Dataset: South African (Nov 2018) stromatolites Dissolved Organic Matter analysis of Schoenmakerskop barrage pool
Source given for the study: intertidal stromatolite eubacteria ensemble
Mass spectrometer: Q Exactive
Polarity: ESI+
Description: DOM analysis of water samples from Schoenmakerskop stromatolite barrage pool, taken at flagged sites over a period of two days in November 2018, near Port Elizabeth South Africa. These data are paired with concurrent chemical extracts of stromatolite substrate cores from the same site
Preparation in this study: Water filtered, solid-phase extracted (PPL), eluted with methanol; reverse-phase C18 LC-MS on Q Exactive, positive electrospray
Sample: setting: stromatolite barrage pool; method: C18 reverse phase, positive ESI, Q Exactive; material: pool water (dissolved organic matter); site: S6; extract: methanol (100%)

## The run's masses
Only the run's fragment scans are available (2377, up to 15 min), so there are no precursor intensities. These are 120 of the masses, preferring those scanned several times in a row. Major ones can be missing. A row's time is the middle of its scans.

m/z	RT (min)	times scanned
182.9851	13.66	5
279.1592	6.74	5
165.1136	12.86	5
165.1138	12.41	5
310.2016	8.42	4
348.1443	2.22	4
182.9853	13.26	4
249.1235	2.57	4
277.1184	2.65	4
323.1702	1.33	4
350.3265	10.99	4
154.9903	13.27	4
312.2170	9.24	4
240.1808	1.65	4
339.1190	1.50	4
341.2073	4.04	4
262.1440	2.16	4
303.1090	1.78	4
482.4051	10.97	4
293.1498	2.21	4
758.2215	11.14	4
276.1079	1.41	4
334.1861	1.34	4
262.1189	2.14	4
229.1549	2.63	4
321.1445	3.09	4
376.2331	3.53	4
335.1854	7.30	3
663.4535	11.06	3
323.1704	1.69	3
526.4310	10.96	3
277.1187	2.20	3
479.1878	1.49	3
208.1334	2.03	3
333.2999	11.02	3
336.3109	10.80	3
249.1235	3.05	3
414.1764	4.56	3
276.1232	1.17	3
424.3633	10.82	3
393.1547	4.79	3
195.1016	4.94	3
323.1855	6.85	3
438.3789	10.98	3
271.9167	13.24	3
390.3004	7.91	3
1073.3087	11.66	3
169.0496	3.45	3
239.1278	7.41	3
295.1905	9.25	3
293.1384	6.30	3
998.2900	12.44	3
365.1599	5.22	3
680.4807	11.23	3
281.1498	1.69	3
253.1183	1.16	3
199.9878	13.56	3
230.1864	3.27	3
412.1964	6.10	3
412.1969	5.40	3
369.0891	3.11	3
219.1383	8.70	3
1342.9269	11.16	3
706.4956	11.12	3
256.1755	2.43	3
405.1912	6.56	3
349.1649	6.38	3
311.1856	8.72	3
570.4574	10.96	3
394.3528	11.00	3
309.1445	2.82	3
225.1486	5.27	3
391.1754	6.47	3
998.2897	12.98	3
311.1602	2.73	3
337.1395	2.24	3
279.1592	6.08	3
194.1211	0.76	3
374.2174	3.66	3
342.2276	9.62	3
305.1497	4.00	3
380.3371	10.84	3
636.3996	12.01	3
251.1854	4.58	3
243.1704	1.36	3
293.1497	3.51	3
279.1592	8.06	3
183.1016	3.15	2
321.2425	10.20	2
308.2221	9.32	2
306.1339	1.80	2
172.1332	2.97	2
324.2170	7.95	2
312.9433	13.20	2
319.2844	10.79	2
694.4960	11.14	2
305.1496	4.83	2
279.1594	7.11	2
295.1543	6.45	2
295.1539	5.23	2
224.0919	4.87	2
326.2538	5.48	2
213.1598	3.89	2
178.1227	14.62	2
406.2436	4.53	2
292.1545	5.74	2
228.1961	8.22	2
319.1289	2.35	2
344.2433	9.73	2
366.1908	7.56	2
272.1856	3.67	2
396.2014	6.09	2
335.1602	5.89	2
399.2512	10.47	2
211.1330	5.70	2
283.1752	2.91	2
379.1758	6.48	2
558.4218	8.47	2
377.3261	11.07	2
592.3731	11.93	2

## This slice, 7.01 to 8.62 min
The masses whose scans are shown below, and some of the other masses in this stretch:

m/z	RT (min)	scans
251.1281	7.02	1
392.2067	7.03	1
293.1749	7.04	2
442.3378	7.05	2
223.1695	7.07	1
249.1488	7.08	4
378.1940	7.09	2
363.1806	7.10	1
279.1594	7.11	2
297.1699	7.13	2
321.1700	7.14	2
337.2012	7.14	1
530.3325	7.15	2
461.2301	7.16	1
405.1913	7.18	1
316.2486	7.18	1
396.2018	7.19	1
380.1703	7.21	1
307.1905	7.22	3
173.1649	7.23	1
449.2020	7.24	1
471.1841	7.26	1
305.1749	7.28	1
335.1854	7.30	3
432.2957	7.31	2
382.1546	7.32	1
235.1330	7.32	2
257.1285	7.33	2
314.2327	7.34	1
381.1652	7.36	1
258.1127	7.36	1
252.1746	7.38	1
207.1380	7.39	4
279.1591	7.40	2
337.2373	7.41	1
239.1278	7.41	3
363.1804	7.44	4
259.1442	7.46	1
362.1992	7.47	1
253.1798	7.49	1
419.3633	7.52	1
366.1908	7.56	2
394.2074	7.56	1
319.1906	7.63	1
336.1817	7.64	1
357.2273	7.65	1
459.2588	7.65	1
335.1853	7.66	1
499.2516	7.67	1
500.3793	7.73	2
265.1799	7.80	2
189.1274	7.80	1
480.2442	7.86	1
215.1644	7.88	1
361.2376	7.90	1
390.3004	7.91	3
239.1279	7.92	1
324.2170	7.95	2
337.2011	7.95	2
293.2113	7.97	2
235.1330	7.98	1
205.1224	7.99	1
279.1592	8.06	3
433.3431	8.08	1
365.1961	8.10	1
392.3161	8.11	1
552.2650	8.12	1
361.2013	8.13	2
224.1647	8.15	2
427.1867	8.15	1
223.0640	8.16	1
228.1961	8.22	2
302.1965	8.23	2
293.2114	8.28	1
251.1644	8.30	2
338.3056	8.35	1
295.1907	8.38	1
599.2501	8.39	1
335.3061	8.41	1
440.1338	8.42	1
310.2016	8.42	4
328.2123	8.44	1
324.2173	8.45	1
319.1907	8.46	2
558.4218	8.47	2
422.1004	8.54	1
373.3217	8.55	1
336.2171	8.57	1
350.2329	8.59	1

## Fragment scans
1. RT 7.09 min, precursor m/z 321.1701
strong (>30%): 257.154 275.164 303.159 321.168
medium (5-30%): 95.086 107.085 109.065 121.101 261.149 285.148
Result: C18H25O5+; most likely C18H24O5 as [M+H]+. No structure assigned.
Fragment ions: m/z 95.086 C7H11+; m/z 107.085 C8H11+; m/z 109.065 C7H9O+; m/z 257.154 C17H21O2+ loss of CH2O2 + H2O; m/z 261.149 C16H21O3+ loss of C2H4O2; m/z 275.164 C17H23O3+ loss of CH2O2; m/z 285.148 C18H21O3+ loss of 2 H2O; m/z 303.159 C18H23O4+ loss of H2O; m/z 321.168 C18H25O5+ (precursor)

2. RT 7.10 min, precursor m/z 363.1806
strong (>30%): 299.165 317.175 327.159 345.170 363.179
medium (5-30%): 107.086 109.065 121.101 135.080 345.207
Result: C20H27O6+; most likely C20H26O6 as [M+H]+. No structure assigned.
Fragment ions: m/z 107.086 C8H11+; m/z 109.065 C7H9O+; m/z 299.165 C19H23O3+ loss of CH2O2 + H2O; m/z 317.175 C19H25O4+ loss of CH2O2; m/z 327.159 C20H23O4+ loss of 2 H2O; m/z 345.170 C20H25O5+ loss of H2O; m/z 363.179 C20H27O6+ (precursor)
Ranked candidates for C20H26O6 [M+H]+: Nodosin, C=C1C(=O)C23CC1CC(O)C2C12COC(O)C1C(C)(C)CCC2OC3=O (0.27); other (0.73)

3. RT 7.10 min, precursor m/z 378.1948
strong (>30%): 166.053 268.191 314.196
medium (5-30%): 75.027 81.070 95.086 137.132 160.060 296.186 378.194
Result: C17H32NO6S+; most likely C17H31NO6S as [M+H]+. No structure assigned. Likely class: Carboxylic acids and derivatives.
Fragment ions: m/z 75.027 C3H7S+; m/z 81.070 C6H9+; m/z 95.086 C7H11+; m/z 137.132 C10H17+; m/z 160.060 C6H10NO4+; m/z 166.053 C5H12NO3S+; m/z 268.191 C15H26NO3+; m/z 296.186 C16H26NO4+; m/z 314.196 C16H28NO5+ loss of CH4OS; m/z 378.194 C17H32NO6S+ (precursor)

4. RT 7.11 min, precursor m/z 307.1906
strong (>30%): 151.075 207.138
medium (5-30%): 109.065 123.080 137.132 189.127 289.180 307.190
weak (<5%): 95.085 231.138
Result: Ion formula C18H27O4+; adduct and structure open.
Fragment ions: m/z 95.085 C7H11+; m/z 109.065 C7H9O+; m/z 137.132 C10H17+; m/z 151.075 C9H11O2+; m/z 189.127 C13H17O+; m/z 207.138 C13H19O2+; m/z 231.138 C15H19O2+ loss of C3H8O2; m/z 289.180 C18H25O3+ loss of H2O; m/z 307.190 C18H27O4+ (precursor)

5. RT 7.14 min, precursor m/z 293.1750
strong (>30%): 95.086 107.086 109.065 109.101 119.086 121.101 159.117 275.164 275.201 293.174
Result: Ion formula C17H25O4+; adduct and structure open.
Fragment ions: m/z 95.086 C7H11+; m/z 107.086 C8H11+; m/z 109.065 C7H9O+; m/z 109.101 C8H13+; m/z 119.086 C9H11+; m/z 159.117 C12H15+; m/z 275.164 C17H23O3+ loss of H2O; m/z 293.174 C17H25O4+ (precursor)

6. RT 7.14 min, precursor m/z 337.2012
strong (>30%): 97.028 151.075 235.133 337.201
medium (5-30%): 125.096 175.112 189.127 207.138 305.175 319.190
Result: Ion formula C19H29O5+; adduct and structure open.
Fragment ions: m/z 97.028 C5H5O2+; m/z 125.096 C8H13O+; m/z 151.075 C9H11O2+; m/z 175.112 C12H15O+; m/z 189.127 C13H17O+; m/z 207.138 C13H19O2+; m/z 235.133 C14H19O3+; m/z 305.175 C18H25O4+ loss of CH4O; m/z 319.190 C19H27O4+ loss of H2O; m/z 337.201 C19H29O5+ (precursor)

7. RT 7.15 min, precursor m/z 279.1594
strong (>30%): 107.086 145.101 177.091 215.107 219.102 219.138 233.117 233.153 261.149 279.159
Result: Ion formula C16H23O4+; adduct and structure open.
Fragment ions: m/z 107.086 C8H11+; m/z 145.101 C11H13+; m/z 177.091 C11H13O2+; m/z 215.107 C14H15O2+; m/z 219.102 C13H15O3+ loss of C3H8O; m/z 219.138 C14H19O2+ loss of C2H4O2; m/z 233.117 C14H17O3+ loss of C2H6O; m/z 233.153 C15H21O2+ loss of CH2O2; m/z 261.149 C16H21O3+ loss of H2O; m/z 279.159 C16H23O4+ (precursor)

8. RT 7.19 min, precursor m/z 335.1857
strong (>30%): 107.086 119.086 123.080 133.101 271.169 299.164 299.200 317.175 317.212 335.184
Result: Ion formula C19H27O5+; adduct and structure open.
Fragment ions: m/z 107.086 C8H11+; m/z 119.086 C9H11+; m/z 271.169 C18H23O2+ loss of CH2O2 + H2O; m/z 299.164 C19H23O3+ loss of 2 H2O; m/z 317.175 C19H25O4+ loss of H2O; m/z 335.184 C19H27O5+ (precursor)

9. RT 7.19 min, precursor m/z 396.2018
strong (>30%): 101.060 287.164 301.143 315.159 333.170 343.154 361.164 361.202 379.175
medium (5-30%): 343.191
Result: Ion formula C20H30NO7+; adduct and structure open.
Fragment ions: m/z 101.060 C5H9O2+; m/z 287.164 C18H23O3+; m/z 301.143 C18H21O4+; m/z 315.159 C19H23O4+; m/z 333.170 C19H25O5+ loss of CH5NO2; m/z 343.154 C20H23O5+ loss of 2 H2O + NH3; m/z 361.164 C20H25O6+ loss of H2O + NH3; m/z 379.175 C20H27O7+ loss of NH3

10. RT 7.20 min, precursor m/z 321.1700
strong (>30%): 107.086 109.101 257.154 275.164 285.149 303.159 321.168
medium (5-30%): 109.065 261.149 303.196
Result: Ion formula C18H25O5+; adduct and structure open.
Fragment ions: m/z 107.086 C8H11+; m/z 109.065 C7H9O+; m/z 109.101 C8H13+; m/z 257.154 C17H21O2+ loss of CH2O2 + H2O; m/z 261.149 C16H21O3+ loss of C2H4O2; m/z 275.164 C17H23O3+ loss of CH2O2; m/z 285.149 C18H21O3+ loss of 2 H2O; m/z 303.159 C18H23O4+ loss of H2O; m/z 321.168 C18H25O5+ (precursor)

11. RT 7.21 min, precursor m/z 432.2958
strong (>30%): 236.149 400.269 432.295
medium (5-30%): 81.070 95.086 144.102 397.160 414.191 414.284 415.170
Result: Ion formula probably C22H42NO7+.
Fragment ions: m/z 81.070 C6H9+; m/z 95.086 C7H11+; m/z 236.149 C10H22NO5+; m/z 400.269 C21H38NO6+ loss of CH4O; m/z 414.284 C22H40NO6+ loss of H2O; m/z 432.295 C22H42NO7+ (precursor)

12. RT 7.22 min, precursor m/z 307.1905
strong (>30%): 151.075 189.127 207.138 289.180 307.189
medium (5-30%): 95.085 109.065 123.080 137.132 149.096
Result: Ion formula C18H27O4+; adduct and structure open.
Fragment ions: m/z 95.085 C7H11+; m/z 109.065 C7H9O+; m/z 137.132 C10H17+; m/z 149.096 C10H13O+; m/z 151.075 C9H11O2+; m/z 189.127 C13H17O+; m/z 207.138 C13H19O2+; m/z 289.180 C18H25O3+ loss of H2O; m/z 307.189 C18H27O4+ (precursor)

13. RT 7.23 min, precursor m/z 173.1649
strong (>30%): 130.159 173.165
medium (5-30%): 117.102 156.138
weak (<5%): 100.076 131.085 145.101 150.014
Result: C9H21N2O+; most likely C9H20N2O as [M+H]+. No structure assigned. Likely class: Organic carbonic acids and derivatives.
Fragment ions: m/z 100.076 C5H10NO+ loss of C4H11N; m/z 117.102 C5H13N2O+ loss of C4H8; m/z 130.159 C8H20N+ loss of HNCO; m/z 156.138 C9H18NO+ loss of NH3; m/z 173.165 C9H21N2O+ (precursor)
Ranked candidates for C9H20N2O [M+H]+: 1,1-dibutylurea, CCCCN(CCCC)C(N)=O (0.46); other (0.54)

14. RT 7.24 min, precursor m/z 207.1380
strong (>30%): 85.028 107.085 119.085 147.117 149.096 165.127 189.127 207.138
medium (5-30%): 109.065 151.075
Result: Ion formula C13H19O2+; adduct and structure open.
Fragment ions: m/z 85.028 C4H5O2+; m/z 107.085 C8H11+; m/z 109.065 C7H9O+ loss of C6H10O; m/z 119.085 C9H11+ loss of C4H8O2; m/z 147.117 C11H15+ loss of C2H4O2; m/z 149.096 C10H13O+ loss of C3H6O; m/z 151.075 C9H11O2+ loss of C4H8; m/z 165.127 C11H17O+ loss of C2H2O; m/z 189.127 C13H17O+ loss of H2O; m/z 207.138 C13H19O2+ (precursor)

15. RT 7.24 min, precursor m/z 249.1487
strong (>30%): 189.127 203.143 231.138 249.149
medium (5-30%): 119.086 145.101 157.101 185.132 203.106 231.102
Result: C15H21O3+; most likely C15H20O3 as [M+H]+. No structure assigned. Likely class: Prenol lipids.
Fragment ions: m/z 119.086 C9H11+; m/z 145.101 C11H13+; m/z 157.101 C12H13+ loss of C3H8O3; m/z 185.132 C14H17+ loss of CH2O2 + H2O; m/z 189.127 C13H17O+ loss of C2H4O2; m/z 203.106 C13H15O2+ loss of C2H6O; m/z 203.143 C14H19O+ loss of CH2O2; m/z 231.138 C15H19O2+ loss of H2O; m/z 249.149 C15H21O3+ (precursor)

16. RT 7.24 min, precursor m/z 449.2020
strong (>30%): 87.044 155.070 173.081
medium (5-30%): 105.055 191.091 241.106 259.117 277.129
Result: Ion formula C20H33O11+; adduct and structure open. Likely class: Carboxylic acids and derivatives.
Fragment ions: m/z 87.044 C4H7O2+; m/z 105.055 C4H9O3+; m/z 155.070 C8H11O3+; m/z 173.081 C8H13O4+; m/z 191.091 C8H15O5+; m/z 241.106 C12H17O5+; m/z 259.117 C12H19O6+; m/z 277.129 C12H21O7+

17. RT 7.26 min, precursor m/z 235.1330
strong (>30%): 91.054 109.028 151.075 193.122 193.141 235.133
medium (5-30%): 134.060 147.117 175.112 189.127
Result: Ion formula C14H19O3+; adduct and structure open.
Fragment ions: m/z 91.054 C7H7+; m/z 109.028 C6H5O2+; m/z 147.117 C11H15+ loss of C3H4O3; m/z 151.075 C9H11O2+ loss of C5H8O; m/z 175.112 C12H15O+ loss of C2H4O2; m/z 189.127 C13H17O+ loss of CH2O2; m/z 193.122 C12H17O2+ loss of C2H2O; m/z 235.133 C14H19O3+ (precursor)

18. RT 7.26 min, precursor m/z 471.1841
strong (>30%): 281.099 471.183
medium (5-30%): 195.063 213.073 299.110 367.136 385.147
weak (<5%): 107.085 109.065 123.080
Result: Likely CC(O)CC(=O)OC(C)CC(=O)OC(C)CC(=O)OC(C)CC(=O)OC(C)CC(=O)O (C20H32O11, [M+Na]+). Likely class: Carboxylic acids and derivatives.
Fragment ions: m/z 107.085 C8H11+; m/z 195.063 C8H12NaO4+; m/z 213.073 C8H14NaO5+; m/z 281.099 C12H18NaO6+; m/z 299.110 C12H20NaO7+; m/z 367.136 C16H24NaO8+; m/z 385.147 C16H26NaO9+ loss of C4H6O2; m/z 471.183 C20H32NaO11+ (precursor)
Ranked candidates for C20H32O11 [M+Na]+: CC(O)CC(=O)OC(C)CC(=O)OC(C)CC(=O)OC(C)CC(=O)OC(C)CC(=O)O (0.76); other (0.24)

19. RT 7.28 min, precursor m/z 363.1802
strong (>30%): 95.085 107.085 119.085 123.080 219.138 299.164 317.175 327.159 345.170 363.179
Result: C20H27O6+; most likely C20H26O6 as [M+H]+. No structure assigned.
Fragment ions: m/z 95.085 C7H11+; m/z 107.085 C8H11+; m/z 119.085 C9H11+; m/z 219.138 C14H19O2+; m/z 299.164 C19H23O3+ loss of CH2O2 + H2O; m/z 317.175 C19H25O4+ loss of CH2O2; m/z 327.159 C20H23O4+ loss of 2 H2O; m/z 345.170 C20H25O5+ loss of H2O; m/z 363.179 C20H27O6+ (precursor)

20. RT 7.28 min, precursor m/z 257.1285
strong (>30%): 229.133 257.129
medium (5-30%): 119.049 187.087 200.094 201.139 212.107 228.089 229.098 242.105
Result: Ion formula C15H17N2O2+; adduct and structure open.
Fragment ions: m/z 119.049 C8H7O+; m/z 187.087 C11H11N2O+ loss of C4H6O; m/z 201.139 C13H17N2+ loss of C2O2; m/z 212.107 C14H14NO+ loss of CH3NO; m/z 228.089 C13H12N2O2+•; m/z 229.133 C14H17N2O+ loss of CO; m/z 242.105 C14H14N2O2+•; m/z 257.129 C15H17N2O2+ (precursor)

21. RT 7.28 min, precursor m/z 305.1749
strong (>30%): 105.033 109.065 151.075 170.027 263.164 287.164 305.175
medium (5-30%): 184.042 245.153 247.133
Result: Ion formula C18H25O4+; adduct and structure open.
Fragment ions: m/z 105.033 C7H5O+; m/z 109.065 C7H9O+; m/z 151.075 C9H11O2+; m/z 245.153 C16H21O2+ loss of C2H4O2; m/z 247.133 C15H19O3+ loss of C3H6O; m/z 263.164 C16H23O3+ loss of C2H2O; m/z 287.164 C18H23O3+ loss of H2O; m/z 305.175 C18H25O4+ (precursor)

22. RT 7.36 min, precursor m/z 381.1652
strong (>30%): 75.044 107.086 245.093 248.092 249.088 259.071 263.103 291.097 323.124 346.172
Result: Small ions: 107.086 C8H11+, 75.044 C3H7O2+.

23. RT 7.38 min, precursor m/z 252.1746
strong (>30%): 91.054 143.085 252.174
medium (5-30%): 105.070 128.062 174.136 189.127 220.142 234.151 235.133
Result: Ion formula C18H22N+; adduct and structure open.
Fragment ions: m/z 91.054 C7H7+; m/z 105.070 C8H9+; m/z 128.062 C10H8+•; m/z 143.085 C11H11+; m/z 252.174 C18H22N+ (precursor)

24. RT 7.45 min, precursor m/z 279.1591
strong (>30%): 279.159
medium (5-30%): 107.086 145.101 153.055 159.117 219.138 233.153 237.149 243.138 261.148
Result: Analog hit: artemisinin | CC1CCC2C(C)C(=O)OC3OC4(C)CCC1C32OO4 | [M+H-H2O]+ | delta +14.0157 | +CH2. That gives C16H23O4+. The scaffold is a hypothesis.
Fragment ions: m/z 107.086 C8H11+; m/z 145.101 C11H13+; m/z 159.117 C12H15+; m/z 219.138 C14H19O2+ loss of C2H4O2; m/z 233.153 C15H21O2+ loss of CH2O2; m/z 237.149 C14H21O3+ loss of C2H2O; m/z 243.138 C16H19O2+ loss of 2 H2O; m/z 261.148 C16H21O3+ loss of H2O; m/z 279.159 C16H23O4+ (precursor)

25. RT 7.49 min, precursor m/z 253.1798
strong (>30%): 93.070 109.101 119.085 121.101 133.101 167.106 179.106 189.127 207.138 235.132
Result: Ion formula C15H25O3+; adduct and structure open.
Fragment ions: m/z 93.070 C7H9+; m/z 109.101 C8H13+; m/z 119.085 C9H11+; m/z 167.106 C10H15O2+ loss of C5H10O; m/z 179.106 C11H15O2+ loss of C4H10O; m/z 189.127 C13H17O+; m/z 207.138 C13H19O2+ loss of C2H6O

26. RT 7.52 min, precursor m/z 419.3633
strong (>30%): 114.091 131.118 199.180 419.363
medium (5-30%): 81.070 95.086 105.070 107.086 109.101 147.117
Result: C26H47N2O2+; most likely C26H46N2O2 as [M+H]+. No structure assigned.
Fragment ions: m/z 81.070 C6H9+; m/z 95.086 C7H11+; m/z 105.070 C8H9+; m/z 107.086 C8H11+; m/z 109.101 C8H13+; m/z 114.091 C6H12NO+; m/z 131.118 C6H15N2O+; m/z 147.117 C11H15+; m/z 199.180 C11H23N2O+; m/z 419.363 C26H47N2O2+ (precursor)

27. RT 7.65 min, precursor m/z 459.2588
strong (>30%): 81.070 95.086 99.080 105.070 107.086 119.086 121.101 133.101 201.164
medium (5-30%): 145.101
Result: Ion formula probably C23H39O9+.
Fragment ions: m/z 81.070 C6H9+; m/z 95.086 C7H11+; m/z 99.080 C6H11O+; m/z 105.070 C8H9+; m/z 107.086 C8H11+; m/z 119.086 C9H11+; m/z 145.101 C11H13+; m/z 201.164 C15H21+

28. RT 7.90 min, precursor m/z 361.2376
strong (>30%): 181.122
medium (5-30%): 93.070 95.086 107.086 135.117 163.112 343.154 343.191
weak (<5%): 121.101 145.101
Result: Ion formula C22H33O4+; adduct and structure open.
Fragment ions: m/z 93.070 C7H9+; m/z 95.086 C7H11+; m/z 107.086 C8H11+; m/z 135.117 C10H15+; m/z 145.101 C11H13+; m/z 163.112 C11H15O+; m/z 181.122 C11H17O2+

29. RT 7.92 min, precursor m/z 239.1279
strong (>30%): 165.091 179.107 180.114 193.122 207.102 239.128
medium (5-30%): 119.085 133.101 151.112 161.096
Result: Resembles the [M+H]+ spectrum of Methyl jasmonate (CCC=CCC1C(=O)CCC1CC(=O)OC, m/z 225.1485); the precursor differs by +O -H2. Likely C13H18O4, observed as [M+H]+. The link is tentative.
Fragment ions: m/z 119.085 C9H11+; m/z 151.112 C10H15O+ loss of C3H4O3; m/z 161.096 C11H13O+ loss of C2H6O3; m/z 165.091 C10H13O2+ loss of C3H6O2; m/z 179.107 C11H15O2+ loss of C2H4O2; m/z 193.122 C12H17O2+ loss of CH2O2; m/z 207.102 C12H15O3+ loss of CH4O; m/z 239.128 C13H19O4+ (precursor)

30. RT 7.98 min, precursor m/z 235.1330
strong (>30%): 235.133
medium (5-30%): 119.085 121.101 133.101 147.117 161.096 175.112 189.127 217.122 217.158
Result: Ion formula C14H19O3+; adduct and structure open.
Fragment ions: m/z 119.085 C9H11+; m/z 147.117 C11H15+ loss of C3H4O3; m/z 161.096 C11H13O+ loss of C3H6O2; m/z 175.112 C12H15O+ loss of C2H4O2; m/z 189.127 C13H17O+ loss of CH2O2; m/z 217.122 C14H17O2+ loss of H2O; m/z 235.133 C14H19O3+ (precursor)

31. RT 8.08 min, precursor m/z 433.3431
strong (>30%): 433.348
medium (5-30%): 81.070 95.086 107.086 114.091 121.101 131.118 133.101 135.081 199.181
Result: Ranked ion formulas (unconfirmed): C26H45N2O3+, score 0.58. The first would be C26H44N2O3 as [M+H]+. Under C26H45N2O3+: assigned product ions: 199.181 C11H23N2O+, 131.118 C6H15N2O+, 114.091 C6H12NO+, 107.086 C8H11+, 95.086 C7H11+, 81.070 C6H9+.

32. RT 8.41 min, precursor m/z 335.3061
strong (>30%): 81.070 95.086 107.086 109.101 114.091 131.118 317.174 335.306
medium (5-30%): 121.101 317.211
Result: C21H39N2O+; most likely C21H38N2O as [M+H]+. No structure assigned. Likely class: Prenol lipids.
Fragment ions: m/z 81.070 C6H9+; m/z 95.086 C7H11+; m/z 107.086 C8H11+; m/z 109.101 C8H13+; m/z 114.091 C6H12NO+; m/z 131.118 C6H15N2O+; m/z 335.306 C21H39N2O+ (precursor)

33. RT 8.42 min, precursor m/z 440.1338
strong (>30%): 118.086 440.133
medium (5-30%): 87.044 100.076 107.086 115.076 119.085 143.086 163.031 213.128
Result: Ranked ion formulas (unconfirmed): C23H22NO8+, score 0.79; C15H26N3O10S+, score 0.20. Under C23H22NO8+: assigned product ions: 213.128 C15H17O+, 143.086 C11H11+, 119.085 C9H11+, 115.076 C6H11O2+, 107.086 C8H11+, 87.044 C4H7O2+.

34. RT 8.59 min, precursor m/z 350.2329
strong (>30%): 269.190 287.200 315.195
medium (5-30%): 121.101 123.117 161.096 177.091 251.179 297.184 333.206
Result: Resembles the [M+NH4]+ spectrum of Ambrosic acid (C=C(C(=O)O)C1CC2(C)C(=O)CCC23OC1CC3C, m/z 282.1700); the precursor differs by +C5H8. That gives C20H28O4 ([M+NH4]+). The formula is firmer than the structure.
Fragment ions: m/z 161.096 C11H13O+; m/z 177.091 C11H13O2+; m/z 251.179 C19H23+; m/z 269.190 C19H25O+; m/z 287.200 C19H27O2+ loss of CH5NO2; m/z 297.184 C20H25O2+ loss of 2 H2O + NH3; m/z 315.195 C20H27O3+ loss of H2O + NH3; m/z 333.206 C20H29O4+ loss of NH3

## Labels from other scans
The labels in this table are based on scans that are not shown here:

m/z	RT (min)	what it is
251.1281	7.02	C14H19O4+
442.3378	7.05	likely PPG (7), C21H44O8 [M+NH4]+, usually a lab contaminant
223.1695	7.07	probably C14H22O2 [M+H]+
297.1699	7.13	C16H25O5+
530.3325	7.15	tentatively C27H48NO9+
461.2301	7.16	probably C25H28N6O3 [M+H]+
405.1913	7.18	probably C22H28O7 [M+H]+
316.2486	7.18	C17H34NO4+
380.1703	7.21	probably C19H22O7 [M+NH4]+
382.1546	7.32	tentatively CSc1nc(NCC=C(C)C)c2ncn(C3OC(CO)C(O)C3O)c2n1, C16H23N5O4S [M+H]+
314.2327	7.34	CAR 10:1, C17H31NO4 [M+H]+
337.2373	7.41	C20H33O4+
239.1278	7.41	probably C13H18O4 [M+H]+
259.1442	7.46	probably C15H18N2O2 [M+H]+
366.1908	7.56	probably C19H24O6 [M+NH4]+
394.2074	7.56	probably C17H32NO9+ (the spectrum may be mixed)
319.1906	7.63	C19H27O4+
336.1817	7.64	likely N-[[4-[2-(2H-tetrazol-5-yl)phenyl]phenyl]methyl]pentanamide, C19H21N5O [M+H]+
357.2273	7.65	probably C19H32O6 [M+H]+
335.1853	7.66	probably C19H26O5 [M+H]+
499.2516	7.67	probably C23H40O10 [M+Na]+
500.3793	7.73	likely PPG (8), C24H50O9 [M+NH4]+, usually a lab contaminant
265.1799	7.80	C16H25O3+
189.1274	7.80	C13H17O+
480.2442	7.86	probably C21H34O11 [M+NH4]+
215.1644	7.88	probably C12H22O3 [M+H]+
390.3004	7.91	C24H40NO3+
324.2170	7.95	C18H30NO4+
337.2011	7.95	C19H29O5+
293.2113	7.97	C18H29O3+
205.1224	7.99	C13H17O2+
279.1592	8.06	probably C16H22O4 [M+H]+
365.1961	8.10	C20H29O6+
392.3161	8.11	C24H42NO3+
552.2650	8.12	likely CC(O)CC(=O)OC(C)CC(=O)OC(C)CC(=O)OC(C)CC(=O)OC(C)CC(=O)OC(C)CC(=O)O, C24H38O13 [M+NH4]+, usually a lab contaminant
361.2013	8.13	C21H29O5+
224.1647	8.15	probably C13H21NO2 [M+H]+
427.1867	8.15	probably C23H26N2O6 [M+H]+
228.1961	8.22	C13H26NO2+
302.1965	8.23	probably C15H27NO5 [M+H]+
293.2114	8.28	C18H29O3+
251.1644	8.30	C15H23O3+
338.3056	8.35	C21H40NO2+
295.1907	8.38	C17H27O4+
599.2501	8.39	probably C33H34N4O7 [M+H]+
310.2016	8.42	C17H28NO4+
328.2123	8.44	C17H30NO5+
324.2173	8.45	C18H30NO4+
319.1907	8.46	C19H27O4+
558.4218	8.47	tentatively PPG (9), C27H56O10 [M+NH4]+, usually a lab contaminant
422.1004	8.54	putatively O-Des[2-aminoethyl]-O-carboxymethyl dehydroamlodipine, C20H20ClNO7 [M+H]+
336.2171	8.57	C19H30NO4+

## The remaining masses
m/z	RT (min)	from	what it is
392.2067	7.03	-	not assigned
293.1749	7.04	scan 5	C17H25O4+
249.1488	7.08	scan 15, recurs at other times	probably C15H20O3 [M+H]+ (perhaps background, or a peak's tail)
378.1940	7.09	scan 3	probably C17H31NO6S [M+H]+
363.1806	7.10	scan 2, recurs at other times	probably C20H26O6 [M+H]+ (perhaps background, or a peak's tail)
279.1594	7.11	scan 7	C16H23O4+
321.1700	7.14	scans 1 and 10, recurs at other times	probably C18H24O5 [M+H]+ (perhaps background, or a peak's tail)
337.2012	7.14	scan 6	C19H29O5+
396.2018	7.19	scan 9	C20H30NO7+
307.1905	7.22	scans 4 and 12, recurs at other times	C18H27O4+ (perhaps background, or a peak's tail)
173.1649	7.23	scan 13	probably C9H20N2O [M+H]+
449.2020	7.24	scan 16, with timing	probably [M+H]+ of the molecule that gives 471.1841 (C20H32O11)
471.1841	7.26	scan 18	likely CC(O)CC(=O)OC(C)CC(=O)OC(C)CC(=O)OC(C)CC(=O)OC(C)CC(=O)O, C20H32O11 [M+Na]+
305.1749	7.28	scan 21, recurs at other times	C18H25O4+ (perhaps background, or a peak's tail)
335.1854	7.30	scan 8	C19H27O5+
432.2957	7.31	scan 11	tentatively C22H42NO7+
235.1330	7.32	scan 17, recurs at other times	C14H19O3+ (perhaps background, or a peak's tail)
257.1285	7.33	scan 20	C15H17N2O2+
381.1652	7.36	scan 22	not assigned
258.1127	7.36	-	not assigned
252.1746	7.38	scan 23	C18H22N+
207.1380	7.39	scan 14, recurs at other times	C13H19O2+ (perhaps background, or a peak's tail)
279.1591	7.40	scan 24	C16H23O4+
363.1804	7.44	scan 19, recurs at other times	probably C20H26O6 [M+H]+ (perhaps background, or a peak's tail)
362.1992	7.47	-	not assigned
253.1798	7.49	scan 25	C15H25O3+
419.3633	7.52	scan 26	probably C26H46N2O2 [M+H]+
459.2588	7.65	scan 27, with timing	probably [M+H-H2O]+ of the molecule that gives 499.2516 (C23H40O10)
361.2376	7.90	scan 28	C22H33O4+
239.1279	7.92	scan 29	probably C13H18O4 [M+H]+
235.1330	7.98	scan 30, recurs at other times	C14H19O3+ (perhaps background, or a peak's tail)
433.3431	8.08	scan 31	not assigned
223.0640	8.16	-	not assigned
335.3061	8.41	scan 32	probably C21H38N2O [M+H]+
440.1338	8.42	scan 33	not assigned
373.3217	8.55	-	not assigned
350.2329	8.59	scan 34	probably C20H28O4 [M+NH4]+

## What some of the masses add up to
- At 7.26 min, 2 masses probably come from one molecule, likely CC(O)CC(=O)OC(C)CC(=O)OC(C)CC(=O)OC(C)CC(=O)OC(C)CC(=O)O (C20H32O11): 471.1841 [M+Na]+ and 449.2020 [M+H]+.
- At 7.67 min, 2 masses probably come from one molecule, C23H40O10: 499.2516 [M+Na]+ and 459.2588 [M+H-H2O]+.